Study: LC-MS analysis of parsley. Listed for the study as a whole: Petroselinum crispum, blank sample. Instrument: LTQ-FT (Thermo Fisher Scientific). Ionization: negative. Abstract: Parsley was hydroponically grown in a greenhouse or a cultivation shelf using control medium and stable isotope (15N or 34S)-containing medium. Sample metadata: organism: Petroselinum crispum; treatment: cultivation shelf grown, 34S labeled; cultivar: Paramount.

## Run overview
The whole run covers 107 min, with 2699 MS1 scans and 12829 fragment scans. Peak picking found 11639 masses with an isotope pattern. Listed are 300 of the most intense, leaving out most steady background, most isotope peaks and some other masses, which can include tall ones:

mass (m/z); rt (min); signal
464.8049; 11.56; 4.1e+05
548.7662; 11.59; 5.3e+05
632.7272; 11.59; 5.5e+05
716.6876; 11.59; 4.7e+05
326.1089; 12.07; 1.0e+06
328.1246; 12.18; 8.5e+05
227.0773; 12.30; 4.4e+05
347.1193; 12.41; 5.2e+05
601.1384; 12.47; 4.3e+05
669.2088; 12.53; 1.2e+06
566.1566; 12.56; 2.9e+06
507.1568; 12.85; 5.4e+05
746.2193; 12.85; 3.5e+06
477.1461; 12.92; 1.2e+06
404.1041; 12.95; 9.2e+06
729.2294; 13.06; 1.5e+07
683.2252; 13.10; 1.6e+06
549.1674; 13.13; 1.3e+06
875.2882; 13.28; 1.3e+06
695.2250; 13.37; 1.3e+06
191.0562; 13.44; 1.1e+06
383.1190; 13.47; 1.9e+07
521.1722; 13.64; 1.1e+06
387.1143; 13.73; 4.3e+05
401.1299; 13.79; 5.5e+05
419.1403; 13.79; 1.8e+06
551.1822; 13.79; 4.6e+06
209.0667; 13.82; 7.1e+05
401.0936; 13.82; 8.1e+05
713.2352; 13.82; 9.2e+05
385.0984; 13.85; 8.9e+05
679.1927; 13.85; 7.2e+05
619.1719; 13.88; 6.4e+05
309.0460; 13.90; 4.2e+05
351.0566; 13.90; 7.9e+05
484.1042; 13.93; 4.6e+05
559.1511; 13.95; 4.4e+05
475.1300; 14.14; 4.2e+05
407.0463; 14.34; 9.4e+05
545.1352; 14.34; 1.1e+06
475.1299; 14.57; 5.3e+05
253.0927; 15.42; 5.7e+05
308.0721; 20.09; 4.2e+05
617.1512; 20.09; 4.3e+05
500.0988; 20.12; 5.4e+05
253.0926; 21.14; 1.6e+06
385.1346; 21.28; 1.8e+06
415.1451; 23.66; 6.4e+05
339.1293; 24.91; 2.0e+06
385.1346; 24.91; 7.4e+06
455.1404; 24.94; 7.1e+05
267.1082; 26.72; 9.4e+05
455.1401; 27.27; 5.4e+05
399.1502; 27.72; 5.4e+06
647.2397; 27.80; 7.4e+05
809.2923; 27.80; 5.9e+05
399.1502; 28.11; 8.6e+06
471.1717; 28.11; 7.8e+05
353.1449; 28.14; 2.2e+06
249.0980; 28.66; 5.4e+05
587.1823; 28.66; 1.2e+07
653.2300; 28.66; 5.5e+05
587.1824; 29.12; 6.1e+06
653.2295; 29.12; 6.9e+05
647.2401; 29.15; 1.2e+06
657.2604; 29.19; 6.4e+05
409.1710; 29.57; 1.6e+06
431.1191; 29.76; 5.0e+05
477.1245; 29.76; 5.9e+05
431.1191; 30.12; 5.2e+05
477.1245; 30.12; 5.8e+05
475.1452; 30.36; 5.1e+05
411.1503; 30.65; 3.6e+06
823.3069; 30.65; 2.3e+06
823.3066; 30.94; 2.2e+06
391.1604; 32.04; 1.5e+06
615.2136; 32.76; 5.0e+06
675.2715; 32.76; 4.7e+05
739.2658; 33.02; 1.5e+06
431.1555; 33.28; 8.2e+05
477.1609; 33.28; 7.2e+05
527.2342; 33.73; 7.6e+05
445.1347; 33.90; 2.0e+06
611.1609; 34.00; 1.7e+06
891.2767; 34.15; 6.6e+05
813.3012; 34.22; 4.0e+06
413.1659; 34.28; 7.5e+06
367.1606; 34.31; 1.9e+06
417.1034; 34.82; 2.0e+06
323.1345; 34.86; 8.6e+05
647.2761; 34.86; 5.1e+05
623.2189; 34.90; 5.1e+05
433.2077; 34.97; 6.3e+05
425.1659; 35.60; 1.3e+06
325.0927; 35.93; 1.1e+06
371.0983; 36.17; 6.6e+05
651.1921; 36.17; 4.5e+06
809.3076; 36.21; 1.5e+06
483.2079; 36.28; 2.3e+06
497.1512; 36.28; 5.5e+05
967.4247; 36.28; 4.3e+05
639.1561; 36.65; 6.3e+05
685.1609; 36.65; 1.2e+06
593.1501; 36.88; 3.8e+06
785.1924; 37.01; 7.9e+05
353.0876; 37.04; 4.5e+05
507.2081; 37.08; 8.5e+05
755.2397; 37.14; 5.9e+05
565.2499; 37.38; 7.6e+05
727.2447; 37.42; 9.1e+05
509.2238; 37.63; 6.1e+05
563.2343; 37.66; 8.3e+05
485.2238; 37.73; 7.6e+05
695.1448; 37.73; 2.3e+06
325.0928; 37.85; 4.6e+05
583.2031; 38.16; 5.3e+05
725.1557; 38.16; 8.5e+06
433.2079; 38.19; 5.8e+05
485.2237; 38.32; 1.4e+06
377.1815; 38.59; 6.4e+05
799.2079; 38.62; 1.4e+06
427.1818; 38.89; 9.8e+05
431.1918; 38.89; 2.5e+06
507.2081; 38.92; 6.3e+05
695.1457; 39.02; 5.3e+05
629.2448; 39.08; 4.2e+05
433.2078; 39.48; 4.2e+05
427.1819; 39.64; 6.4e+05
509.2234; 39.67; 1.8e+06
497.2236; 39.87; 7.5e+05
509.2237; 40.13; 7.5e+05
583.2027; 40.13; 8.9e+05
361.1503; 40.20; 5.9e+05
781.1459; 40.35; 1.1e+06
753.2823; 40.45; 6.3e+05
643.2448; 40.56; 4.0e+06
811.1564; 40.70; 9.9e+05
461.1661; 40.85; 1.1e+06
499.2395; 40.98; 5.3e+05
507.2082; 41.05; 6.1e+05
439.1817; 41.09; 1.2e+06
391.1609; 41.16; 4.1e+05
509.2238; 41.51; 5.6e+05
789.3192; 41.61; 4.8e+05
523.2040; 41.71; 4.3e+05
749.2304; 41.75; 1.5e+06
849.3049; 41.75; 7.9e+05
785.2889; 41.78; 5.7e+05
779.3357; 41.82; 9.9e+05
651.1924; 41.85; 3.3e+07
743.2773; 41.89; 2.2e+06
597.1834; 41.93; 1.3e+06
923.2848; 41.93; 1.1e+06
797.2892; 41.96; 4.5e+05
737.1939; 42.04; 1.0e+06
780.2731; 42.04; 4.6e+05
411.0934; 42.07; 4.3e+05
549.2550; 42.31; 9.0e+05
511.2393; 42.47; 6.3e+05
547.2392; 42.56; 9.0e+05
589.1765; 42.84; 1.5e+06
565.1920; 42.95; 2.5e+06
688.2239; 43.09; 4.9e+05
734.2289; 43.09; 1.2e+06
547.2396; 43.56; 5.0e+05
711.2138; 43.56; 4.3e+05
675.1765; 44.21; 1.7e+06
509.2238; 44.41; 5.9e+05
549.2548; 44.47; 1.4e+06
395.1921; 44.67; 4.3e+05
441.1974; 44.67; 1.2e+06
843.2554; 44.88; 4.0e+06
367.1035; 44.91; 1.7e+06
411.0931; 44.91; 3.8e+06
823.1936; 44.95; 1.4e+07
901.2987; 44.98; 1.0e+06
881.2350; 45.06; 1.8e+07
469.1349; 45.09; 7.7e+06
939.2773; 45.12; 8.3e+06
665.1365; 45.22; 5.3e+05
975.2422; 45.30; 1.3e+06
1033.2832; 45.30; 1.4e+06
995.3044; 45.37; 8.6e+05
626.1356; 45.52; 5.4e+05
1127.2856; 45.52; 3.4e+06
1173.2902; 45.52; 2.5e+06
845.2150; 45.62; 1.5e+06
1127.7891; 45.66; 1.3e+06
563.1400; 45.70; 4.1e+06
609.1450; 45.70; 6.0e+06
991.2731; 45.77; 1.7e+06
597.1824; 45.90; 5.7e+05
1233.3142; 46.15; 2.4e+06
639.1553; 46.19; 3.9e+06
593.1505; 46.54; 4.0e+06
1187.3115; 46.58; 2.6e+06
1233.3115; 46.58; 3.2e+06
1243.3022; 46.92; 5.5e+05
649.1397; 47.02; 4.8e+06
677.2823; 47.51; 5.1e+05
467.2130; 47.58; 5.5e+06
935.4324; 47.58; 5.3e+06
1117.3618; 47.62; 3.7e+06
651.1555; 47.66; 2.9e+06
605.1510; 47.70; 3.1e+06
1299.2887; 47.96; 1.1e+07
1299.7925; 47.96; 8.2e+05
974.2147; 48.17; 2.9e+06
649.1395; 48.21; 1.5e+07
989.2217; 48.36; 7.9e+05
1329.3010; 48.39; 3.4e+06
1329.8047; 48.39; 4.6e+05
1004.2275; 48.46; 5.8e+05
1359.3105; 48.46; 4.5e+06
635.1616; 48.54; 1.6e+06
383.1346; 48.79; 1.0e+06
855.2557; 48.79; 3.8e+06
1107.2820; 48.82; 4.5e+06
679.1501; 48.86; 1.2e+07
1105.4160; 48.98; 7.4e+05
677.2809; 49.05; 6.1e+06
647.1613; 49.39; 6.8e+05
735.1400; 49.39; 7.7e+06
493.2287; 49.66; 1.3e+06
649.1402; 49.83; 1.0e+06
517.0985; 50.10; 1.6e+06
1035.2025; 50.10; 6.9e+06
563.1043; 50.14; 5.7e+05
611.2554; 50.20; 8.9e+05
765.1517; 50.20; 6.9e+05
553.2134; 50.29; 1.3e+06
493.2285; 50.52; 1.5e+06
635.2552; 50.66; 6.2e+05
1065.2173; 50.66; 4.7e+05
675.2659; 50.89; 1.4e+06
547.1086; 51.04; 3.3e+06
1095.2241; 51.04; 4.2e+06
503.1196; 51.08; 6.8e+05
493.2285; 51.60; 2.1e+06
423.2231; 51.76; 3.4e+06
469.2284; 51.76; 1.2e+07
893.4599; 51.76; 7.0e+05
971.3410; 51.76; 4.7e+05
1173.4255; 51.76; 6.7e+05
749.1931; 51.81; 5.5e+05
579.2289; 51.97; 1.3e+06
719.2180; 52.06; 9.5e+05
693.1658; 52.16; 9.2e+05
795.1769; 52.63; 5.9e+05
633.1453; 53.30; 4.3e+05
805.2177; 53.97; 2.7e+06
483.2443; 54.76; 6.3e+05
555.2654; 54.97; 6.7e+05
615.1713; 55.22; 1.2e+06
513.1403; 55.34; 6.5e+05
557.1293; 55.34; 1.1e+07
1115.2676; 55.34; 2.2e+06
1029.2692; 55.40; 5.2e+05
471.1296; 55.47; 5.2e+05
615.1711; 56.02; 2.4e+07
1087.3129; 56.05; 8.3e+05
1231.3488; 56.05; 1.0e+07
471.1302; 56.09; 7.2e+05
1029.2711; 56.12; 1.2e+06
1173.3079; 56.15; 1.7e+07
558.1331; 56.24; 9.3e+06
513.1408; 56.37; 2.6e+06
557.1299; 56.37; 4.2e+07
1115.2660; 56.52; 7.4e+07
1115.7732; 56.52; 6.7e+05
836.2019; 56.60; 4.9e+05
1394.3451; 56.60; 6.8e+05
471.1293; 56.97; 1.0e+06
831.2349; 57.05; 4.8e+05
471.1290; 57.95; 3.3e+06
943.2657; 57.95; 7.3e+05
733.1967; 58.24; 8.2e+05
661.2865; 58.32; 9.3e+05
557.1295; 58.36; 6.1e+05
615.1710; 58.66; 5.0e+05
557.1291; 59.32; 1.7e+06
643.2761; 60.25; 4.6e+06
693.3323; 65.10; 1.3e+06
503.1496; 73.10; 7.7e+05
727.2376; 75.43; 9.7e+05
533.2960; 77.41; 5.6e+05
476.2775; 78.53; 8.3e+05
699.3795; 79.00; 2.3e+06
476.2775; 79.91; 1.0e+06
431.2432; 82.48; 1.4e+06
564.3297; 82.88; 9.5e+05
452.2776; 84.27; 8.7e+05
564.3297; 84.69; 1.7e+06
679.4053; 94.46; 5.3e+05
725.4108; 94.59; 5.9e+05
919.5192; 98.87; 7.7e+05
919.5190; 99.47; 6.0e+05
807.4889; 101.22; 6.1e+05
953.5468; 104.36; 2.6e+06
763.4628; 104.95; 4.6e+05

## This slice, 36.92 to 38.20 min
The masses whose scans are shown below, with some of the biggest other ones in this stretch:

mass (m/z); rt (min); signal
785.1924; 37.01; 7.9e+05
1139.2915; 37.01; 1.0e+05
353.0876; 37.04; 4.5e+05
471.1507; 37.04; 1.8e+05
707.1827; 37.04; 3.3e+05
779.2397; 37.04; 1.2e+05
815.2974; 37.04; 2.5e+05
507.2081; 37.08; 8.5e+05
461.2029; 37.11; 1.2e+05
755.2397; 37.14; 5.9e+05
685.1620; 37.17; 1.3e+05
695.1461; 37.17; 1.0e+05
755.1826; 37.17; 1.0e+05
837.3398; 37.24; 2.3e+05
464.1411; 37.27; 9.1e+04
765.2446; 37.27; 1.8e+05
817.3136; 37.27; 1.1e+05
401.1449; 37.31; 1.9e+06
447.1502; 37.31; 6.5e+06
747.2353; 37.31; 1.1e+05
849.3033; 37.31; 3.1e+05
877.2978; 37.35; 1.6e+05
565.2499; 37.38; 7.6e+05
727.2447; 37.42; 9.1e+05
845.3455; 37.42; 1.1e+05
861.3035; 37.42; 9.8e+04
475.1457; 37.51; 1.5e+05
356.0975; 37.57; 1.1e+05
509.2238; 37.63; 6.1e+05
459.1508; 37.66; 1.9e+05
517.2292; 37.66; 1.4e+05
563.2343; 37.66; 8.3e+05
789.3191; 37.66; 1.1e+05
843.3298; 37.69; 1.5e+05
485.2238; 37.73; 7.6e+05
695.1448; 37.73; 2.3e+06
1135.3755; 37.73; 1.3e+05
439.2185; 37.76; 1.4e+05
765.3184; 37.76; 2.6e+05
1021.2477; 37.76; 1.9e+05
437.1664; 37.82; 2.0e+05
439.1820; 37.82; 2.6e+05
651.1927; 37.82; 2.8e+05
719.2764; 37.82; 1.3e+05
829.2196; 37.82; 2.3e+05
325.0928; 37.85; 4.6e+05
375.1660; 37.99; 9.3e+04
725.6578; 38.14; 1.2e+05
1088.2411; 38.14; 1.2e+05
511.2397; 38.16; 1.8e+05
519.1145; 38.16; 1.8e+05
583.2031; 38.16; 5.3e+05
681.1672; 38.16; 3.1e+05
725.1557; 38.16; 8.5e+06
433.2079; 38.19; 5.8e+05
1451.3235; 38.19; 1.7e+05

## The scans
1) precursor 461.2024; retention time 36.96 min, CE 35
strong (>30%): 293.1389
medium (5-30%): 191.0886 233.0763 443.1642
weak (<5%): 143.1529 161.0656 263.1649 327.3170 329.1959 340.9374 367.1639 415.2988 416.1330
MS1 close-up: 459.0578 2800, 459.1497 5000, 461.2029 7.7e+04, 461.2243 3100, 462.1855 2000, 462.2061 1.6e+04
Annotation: Tentative composition C21H33O11-. (p = 0.68).
Peak formulas, by exact mass: 293.1389: C16H21O5-; 263.1649: C16H23O3-

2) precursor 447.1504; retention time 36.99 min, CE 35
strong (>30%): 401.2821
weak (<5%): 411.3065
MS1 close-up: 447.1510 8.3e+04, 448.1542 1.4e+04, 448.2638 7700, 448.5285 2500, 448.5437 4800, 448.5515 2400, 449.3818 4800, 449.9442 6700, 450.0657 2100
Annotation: Tentative composition C19H27O12-. A better scan would help confirm this. Some main peaks are unassigned, so the spectrum may be mixed.

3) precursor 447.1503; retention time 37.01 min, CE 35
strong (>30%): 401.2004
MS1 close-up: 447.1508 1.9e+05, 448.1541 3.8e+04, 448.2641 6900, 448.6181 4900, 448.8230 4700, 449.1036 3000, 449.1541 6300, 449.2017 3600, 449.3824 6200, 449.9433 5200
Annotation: Tentative composition C19H27O12-. A better scan would help confirm this. Some main peaks are unassigned, so the spectrum may be mixed.

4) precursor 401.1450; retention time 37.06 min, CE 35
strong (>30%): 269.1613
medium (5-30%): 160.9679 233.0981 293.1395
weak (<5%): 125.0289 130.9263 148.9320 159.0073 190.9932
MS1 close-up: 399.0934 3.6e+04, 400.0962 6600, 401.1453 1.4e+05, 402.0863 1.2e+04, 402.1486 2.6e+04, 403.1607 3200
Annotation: Comes out with scan 2, and the two masses fit one molecule, C18H26O10, as [M+HCOO]- there and [M-H]- here. The ion is then C18H25O10-.

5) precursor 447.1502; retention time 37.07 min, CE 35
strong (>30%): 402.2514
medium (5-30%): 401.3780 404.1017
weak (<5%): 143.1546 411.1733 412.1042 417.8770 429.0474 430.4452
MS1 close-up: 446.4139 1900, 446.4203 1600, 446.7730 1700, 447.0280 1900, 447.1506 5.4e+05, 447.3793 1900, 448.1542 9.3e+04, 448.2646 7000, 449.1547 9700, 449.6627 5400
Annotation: Tentative composition C19H27O12-. A better scan would help confirm this. Some main peaks are unassigned, so the spectrum may be mixed.

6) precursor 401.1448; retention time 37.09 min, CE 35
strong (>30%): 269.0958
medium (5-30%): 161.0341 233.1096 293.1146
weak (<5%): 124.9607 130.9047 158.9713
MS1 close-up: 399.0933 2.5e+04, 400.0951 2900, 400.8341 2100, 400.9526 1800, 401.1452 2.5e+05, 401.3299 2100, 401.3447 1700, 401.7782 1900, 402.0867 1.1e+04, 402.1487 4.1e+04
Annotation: Elutes with scan 2, and the two masses fit one molecule, C18H26O10, as [M+HCOO]- there and [M-H]- here. So this ion is probably C18H25O10-.

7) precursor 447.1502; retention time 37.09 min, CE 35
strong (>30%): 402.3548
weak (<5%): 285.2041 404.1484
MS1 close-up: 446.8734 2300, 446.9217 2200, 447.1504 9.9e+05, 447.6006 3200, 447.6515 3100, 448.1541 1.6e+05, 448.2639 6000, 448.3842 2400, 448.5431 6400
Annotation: Tentative composition C19H27O12-. A better scan would help confirm this. Some main peaks are unassigned, so the spectrum may be mixed.

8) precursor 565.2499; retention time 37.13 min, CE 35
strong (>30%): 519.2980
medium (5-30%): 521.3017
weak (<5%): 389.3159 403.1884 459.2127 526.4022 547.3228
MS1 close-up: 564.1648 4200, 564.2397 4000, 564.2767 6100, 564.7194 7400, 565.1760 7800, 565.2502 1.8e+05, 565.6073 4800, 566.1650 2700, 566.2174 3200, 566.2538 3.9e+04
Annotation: Tentative composition C25H41O14-. A better scan would help confirm this. Some main peaks are unassigned, so the spectrum may be mixed.

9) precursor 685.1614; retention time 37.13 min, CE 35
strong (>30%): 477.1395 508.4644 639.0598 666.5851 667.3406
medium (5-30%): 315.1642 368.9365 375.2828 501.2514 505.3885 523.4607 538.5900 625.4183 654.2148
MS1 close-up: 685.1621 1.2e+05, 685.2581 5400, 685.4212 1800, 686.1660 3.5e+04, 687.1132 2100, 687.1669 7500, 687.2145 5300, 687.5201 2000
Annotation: Tentative composition C29H33O19-. Some main peaks are unassigned, so the spectrum may be mixed.

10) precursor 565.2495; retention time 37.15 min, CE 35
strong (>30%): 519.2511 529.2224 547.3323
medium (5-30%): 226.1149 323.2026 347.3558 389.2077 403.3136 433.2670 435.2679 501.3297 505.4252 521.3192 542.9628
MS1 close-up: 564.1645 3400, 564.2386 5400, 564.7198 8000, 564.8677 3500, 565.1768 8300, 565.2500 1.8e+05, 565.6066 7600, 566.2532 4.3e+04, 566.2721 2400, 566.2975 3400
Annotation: Tentative composition C25H41O14-. Some main peaks are unassigned, so the spectrum may be mixed.

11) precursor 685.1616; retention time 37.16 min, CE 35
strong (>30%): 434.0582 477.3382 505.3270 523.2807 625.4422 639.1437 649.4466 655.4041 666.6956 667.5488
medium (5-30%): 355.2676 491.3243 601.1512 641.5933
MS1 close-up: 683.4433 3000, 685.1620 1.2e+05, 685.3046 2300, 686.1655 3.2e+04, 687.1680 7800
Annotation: Tentative composition C29H33O19-. A better scan would help confirm this. Some main peaks are unassigned, so the spectrum may be mixed.

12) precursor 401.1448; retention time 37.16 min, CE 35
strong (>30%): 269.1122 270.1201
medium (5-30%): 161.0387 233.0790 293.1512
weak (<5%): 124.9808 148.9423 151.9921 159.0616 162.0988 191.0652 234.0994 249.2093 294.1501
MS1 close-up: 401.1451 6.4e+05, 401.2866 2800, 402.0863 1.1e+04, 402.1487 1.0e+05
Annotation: Comes out with scan 2, and the two masses fit one molecule, C18H26O10, as [M+HCOO]- there and [M-H]- here. That would make the ion C18H25O10-.

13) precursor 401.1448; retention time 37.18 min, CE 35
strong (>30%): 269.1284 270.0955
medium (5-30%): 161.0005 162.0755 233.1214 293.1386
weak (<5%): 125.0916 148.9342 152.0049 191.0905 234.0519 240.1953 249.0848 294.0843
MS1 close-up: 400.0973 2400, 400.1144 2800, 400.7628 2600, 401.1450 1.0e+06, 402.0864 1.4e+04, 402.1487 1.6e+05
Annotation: Comes out with scan 2, and the two masses fit one molecule, C18H26O10, as [M+HCOO]- there and [M-H]- here. So this ion is probably C18H25O10-.

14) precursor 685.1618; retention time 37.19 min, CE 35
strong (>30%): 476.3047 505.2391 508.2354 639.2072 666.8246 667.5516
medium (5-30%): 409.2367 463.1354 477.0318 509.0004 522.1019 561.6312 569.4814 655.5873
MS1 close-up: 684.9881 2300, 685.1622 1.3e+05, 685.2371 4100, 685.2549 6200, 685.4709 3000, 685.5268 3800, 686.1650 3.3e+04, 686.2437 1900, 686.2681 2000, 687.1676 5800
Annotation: Tentative composition C29H33O19-. Some main peaks are unassigned, so the spectrum may be mixed.

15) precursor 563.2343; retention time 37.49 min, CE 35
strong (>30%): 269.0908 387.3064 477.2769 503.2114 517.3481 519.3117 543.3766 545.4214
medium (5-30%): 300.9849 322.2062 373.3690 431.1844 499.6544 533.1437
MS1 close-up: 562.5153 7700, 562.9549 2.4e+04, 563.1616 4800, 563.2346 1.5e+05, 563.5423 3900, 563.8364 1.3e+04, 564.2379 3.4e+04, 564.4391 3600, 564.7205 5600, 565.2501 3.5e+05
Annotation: Tentative composition C25H39O14-. A better scan would help confirm this. Some main peaks are unassigned, so the spectrum may be mixed.

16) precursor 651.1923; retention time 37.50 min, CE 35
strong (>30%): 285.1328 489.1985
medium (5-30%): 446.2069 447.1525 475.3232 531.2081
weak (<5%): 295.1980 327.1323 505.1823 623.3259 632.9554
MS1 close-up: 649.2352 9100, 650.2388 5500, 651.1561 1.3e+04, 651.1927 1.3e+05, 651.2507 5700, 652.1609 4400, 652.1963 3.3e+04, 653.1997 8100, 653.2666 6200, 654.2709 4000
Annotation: Tentative composition C30H35O16-. A better scan would help confirm this.

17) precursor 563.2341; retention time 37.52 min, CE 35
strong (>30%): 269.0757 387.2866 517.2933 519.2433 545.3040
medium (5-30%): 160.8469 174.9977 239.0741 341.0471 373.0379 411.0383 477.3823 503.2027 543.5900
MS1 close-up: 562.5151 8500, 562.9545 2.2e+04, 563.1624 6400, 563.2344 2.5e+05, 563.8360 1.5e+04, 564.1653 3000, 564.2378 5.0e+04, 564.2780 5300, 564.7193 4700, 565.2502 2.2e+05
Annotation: Tentative composition C25H39O14-. A better scan would help confirm this. Some main peaks are unassigned, so the spectrum may be mixed.

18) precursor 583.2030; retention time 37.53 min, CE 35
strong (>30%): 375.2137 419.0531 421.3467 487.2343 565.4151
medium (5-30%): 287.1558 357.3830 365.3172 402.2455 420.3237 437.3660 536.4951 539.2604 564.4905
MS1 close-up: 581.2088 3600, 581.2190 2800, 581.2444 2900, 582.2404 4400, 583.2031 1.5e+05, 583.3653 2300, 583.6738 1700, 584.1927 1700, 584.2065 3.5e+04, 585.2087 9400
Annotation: The ion is C27H35O14-. A better scan would help confirm this. Some main peaks are unassigned, so the spectrum may be mixed.

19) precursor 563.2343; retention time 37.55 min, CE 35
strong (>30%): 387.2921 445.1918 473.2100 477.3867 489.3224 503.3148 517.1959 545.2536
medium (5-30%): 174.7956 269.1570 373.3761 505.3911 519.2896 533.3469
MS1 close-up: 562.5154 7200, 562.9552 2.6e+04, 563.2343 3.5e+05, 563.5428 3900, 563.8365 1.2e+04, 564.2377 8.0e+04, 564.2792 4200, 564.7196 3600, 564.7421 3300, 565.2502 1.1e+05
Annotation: Tentative composition C25H39O14-. A better scan would help confirm this. Some main peaks are unassigned, so the spectrum may be mixed.

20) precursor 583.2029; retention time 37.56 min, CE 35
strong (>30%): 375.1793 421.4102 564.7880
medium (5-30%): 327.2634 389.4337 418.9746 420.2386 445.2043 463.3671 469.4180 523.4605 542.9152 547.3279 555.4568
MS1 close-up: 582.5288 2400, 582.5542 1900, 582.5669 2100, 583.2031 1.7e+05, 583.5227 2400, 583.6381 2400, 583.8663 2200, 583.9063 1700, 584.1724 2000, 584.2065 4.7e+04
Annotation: Tentative composition C27H35O14-. A better scan would help confirm this. Some main peaks are unassigned, so the spectrum may be mixed.

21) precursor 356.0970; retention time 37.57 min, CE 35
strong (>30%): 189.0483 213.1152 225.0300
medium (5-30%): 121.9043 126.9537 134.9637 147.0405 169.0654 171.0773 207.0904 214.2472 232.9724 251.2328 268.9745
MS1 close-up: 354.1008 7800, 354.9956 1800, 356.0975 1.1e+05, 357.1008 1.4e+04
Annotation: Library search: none. No confident formula.

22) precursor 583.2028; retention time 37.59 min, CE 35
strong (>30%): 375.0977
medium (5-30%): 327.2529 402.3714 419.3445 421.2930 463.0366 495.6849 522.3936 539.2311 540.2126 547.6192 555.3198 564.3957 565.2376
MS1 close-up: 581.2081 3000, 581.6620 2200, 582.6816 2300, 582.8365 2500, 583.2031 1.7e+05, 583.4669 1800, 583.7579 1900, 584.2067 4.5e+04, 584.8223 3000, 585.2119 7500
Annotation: Tentative composition C27H35O14-. A better scan would help confirm this. Some main peaks are unassigned, so the spectrum may be mixed.

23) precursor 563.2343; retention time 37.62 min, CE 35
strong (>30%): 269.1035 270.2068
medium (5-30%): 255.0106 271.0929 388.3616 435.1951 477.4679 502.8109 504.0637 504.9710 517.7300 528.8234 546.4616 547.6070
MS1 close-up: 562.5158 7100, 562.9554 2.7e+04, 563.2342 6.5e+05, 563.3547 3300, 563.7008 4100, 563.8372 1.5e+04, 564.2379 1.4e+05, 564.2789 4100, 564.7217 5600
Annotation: Tentative composition C25H39O14-. A better scan would help confirm this. Some main peaks are unassigned, so the spectrum may be mixed.

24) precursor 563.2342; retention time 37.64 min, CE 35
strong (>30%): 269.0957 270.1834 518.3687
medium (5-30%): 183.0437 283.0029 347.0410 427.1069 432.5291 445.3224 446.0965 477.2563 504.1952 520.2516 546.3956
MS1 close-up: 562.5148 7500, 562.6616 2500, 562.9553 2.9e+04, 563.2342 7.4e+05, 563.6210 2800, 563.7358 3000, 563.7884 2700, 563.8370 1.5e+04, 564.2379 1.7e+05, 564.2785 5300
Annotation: Tentative composition C25H39O14-. A better scan would help confirm this.

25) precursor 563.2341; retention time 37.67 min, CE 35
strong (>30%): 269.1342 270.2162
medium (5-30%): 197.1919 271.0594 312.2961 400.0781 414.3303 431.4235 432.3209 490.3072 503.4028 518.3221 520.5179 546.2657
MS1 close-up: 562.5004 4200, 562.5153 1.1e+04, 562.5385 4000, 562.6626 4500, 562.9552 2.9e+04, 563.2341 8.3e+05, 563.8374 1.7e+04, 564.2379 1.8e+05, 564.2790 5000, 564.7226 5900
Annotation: Tentative composition C25H39O14-. Some main peaks are unassigned, so the spectrum may be mixed.

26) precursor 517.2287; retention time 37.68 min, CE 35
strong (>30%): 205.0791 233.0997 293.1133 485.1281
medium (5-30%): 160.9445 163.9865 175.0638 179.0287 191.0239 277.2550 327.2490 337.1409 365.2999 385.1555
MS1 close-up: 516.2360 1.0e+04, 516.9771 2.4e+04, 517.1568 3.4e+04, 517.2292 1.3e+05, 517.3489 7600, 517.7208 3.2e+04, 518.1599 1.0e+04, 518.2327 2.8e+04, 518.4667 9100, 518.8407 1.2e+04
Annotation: Tentative composition C24H37O12-. This ion alone may not settle the call. Some main peaks are unassigned, so the spectrum may be mixed.

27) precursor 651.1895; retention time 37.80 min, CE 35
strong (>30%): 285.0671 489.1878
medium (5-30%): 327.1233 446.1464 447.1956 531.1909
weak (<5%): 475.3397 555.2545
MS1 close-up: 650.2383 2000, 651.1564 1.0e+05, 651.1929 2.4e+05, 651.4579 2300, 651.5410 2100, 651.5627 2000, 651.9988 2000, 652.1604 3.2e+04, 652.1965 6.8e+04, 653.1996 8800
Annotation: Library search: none. Candidate ion formulas, none certain: C25H35N2O18-, score 0.48.

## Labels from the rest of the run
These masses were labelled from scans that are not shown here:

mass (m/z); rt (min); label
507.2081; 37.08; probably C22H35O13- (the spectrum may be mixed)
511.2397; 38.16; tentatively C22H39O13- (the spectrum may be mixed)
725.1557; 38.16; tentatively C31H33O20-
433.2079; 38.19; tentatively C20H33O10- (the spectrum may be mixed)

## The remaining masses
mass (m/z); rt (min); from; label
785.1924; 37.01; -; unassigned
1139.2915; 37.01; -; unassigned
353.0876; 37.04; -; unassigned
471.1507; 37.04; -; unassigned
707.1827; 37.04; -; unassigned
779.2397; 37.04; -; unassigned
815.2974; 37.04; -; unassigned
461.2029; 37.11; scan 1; tentatively C21H33O11-
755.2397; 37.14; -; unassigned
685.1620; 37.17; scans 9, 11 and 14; tentatively C29H33O19- (the spectrum may be mixed)
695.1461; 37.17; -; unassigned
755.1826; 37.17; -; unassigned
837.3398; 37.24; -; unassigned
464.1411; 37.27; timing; probably [M+NO3]- of the molecule that gives 447.1502 (tentatively C18H26O10)
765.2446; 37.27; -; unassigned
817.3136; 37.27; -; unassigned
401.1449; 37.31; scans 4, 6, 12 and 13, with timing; probably [M-H]- of the molecule that gives 447.1502 (tentatively C18H26O10)
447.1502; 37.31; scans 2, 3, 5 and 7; tentatively C19H27O12- (the spectrum may be mixed), which with 401.1449 and 464.1411 fits [M+HCOO]- of C18H26O10
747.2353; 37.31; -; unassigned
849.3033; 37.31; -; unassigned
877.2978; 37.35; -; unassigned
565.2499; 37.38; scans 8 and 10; tentatively C25H41O14- (the spectrum may be mixed)
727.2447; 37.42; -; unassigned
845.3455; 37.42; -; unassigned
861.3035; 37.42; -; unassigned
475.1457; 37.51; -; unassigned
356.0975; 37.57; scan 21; unassigned
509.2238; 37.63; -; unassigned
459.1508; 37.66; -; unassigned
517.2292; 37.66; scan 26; tentatively C24H37O12- (the spectrum may be mixed)
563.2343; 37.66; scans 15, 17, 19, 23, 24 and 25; tentatively C25H39O14- (the spectrum may be mixed)
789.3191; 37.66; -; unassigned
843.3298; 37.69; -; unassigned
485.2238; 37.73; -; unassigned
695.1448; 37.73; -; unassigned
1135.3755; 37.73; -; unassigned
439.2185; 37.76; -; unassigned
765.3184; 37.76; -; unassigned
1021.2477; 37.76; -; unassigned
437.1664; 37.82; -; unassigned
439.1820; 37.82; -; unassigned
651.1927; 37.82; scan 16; tentatively C30H35O16-
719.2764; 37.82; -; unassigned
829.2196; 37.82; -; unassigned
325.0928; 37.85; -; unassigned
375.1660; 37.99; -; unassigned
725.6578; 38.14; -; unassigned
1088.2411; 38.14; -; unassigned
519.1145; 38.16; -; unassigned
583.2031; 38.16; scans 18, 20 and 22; probably C27H35O14- (the spectrum may be mixed)
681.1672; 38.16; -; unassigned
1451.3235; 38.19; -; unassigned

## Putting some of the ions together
- At 37.31 min, 3 masses probably come from one molecule, C18H26O10: 447.1502 [M+HCOO]-, 401.1449 [M-H]- and 464.1411 [M+NO3]-.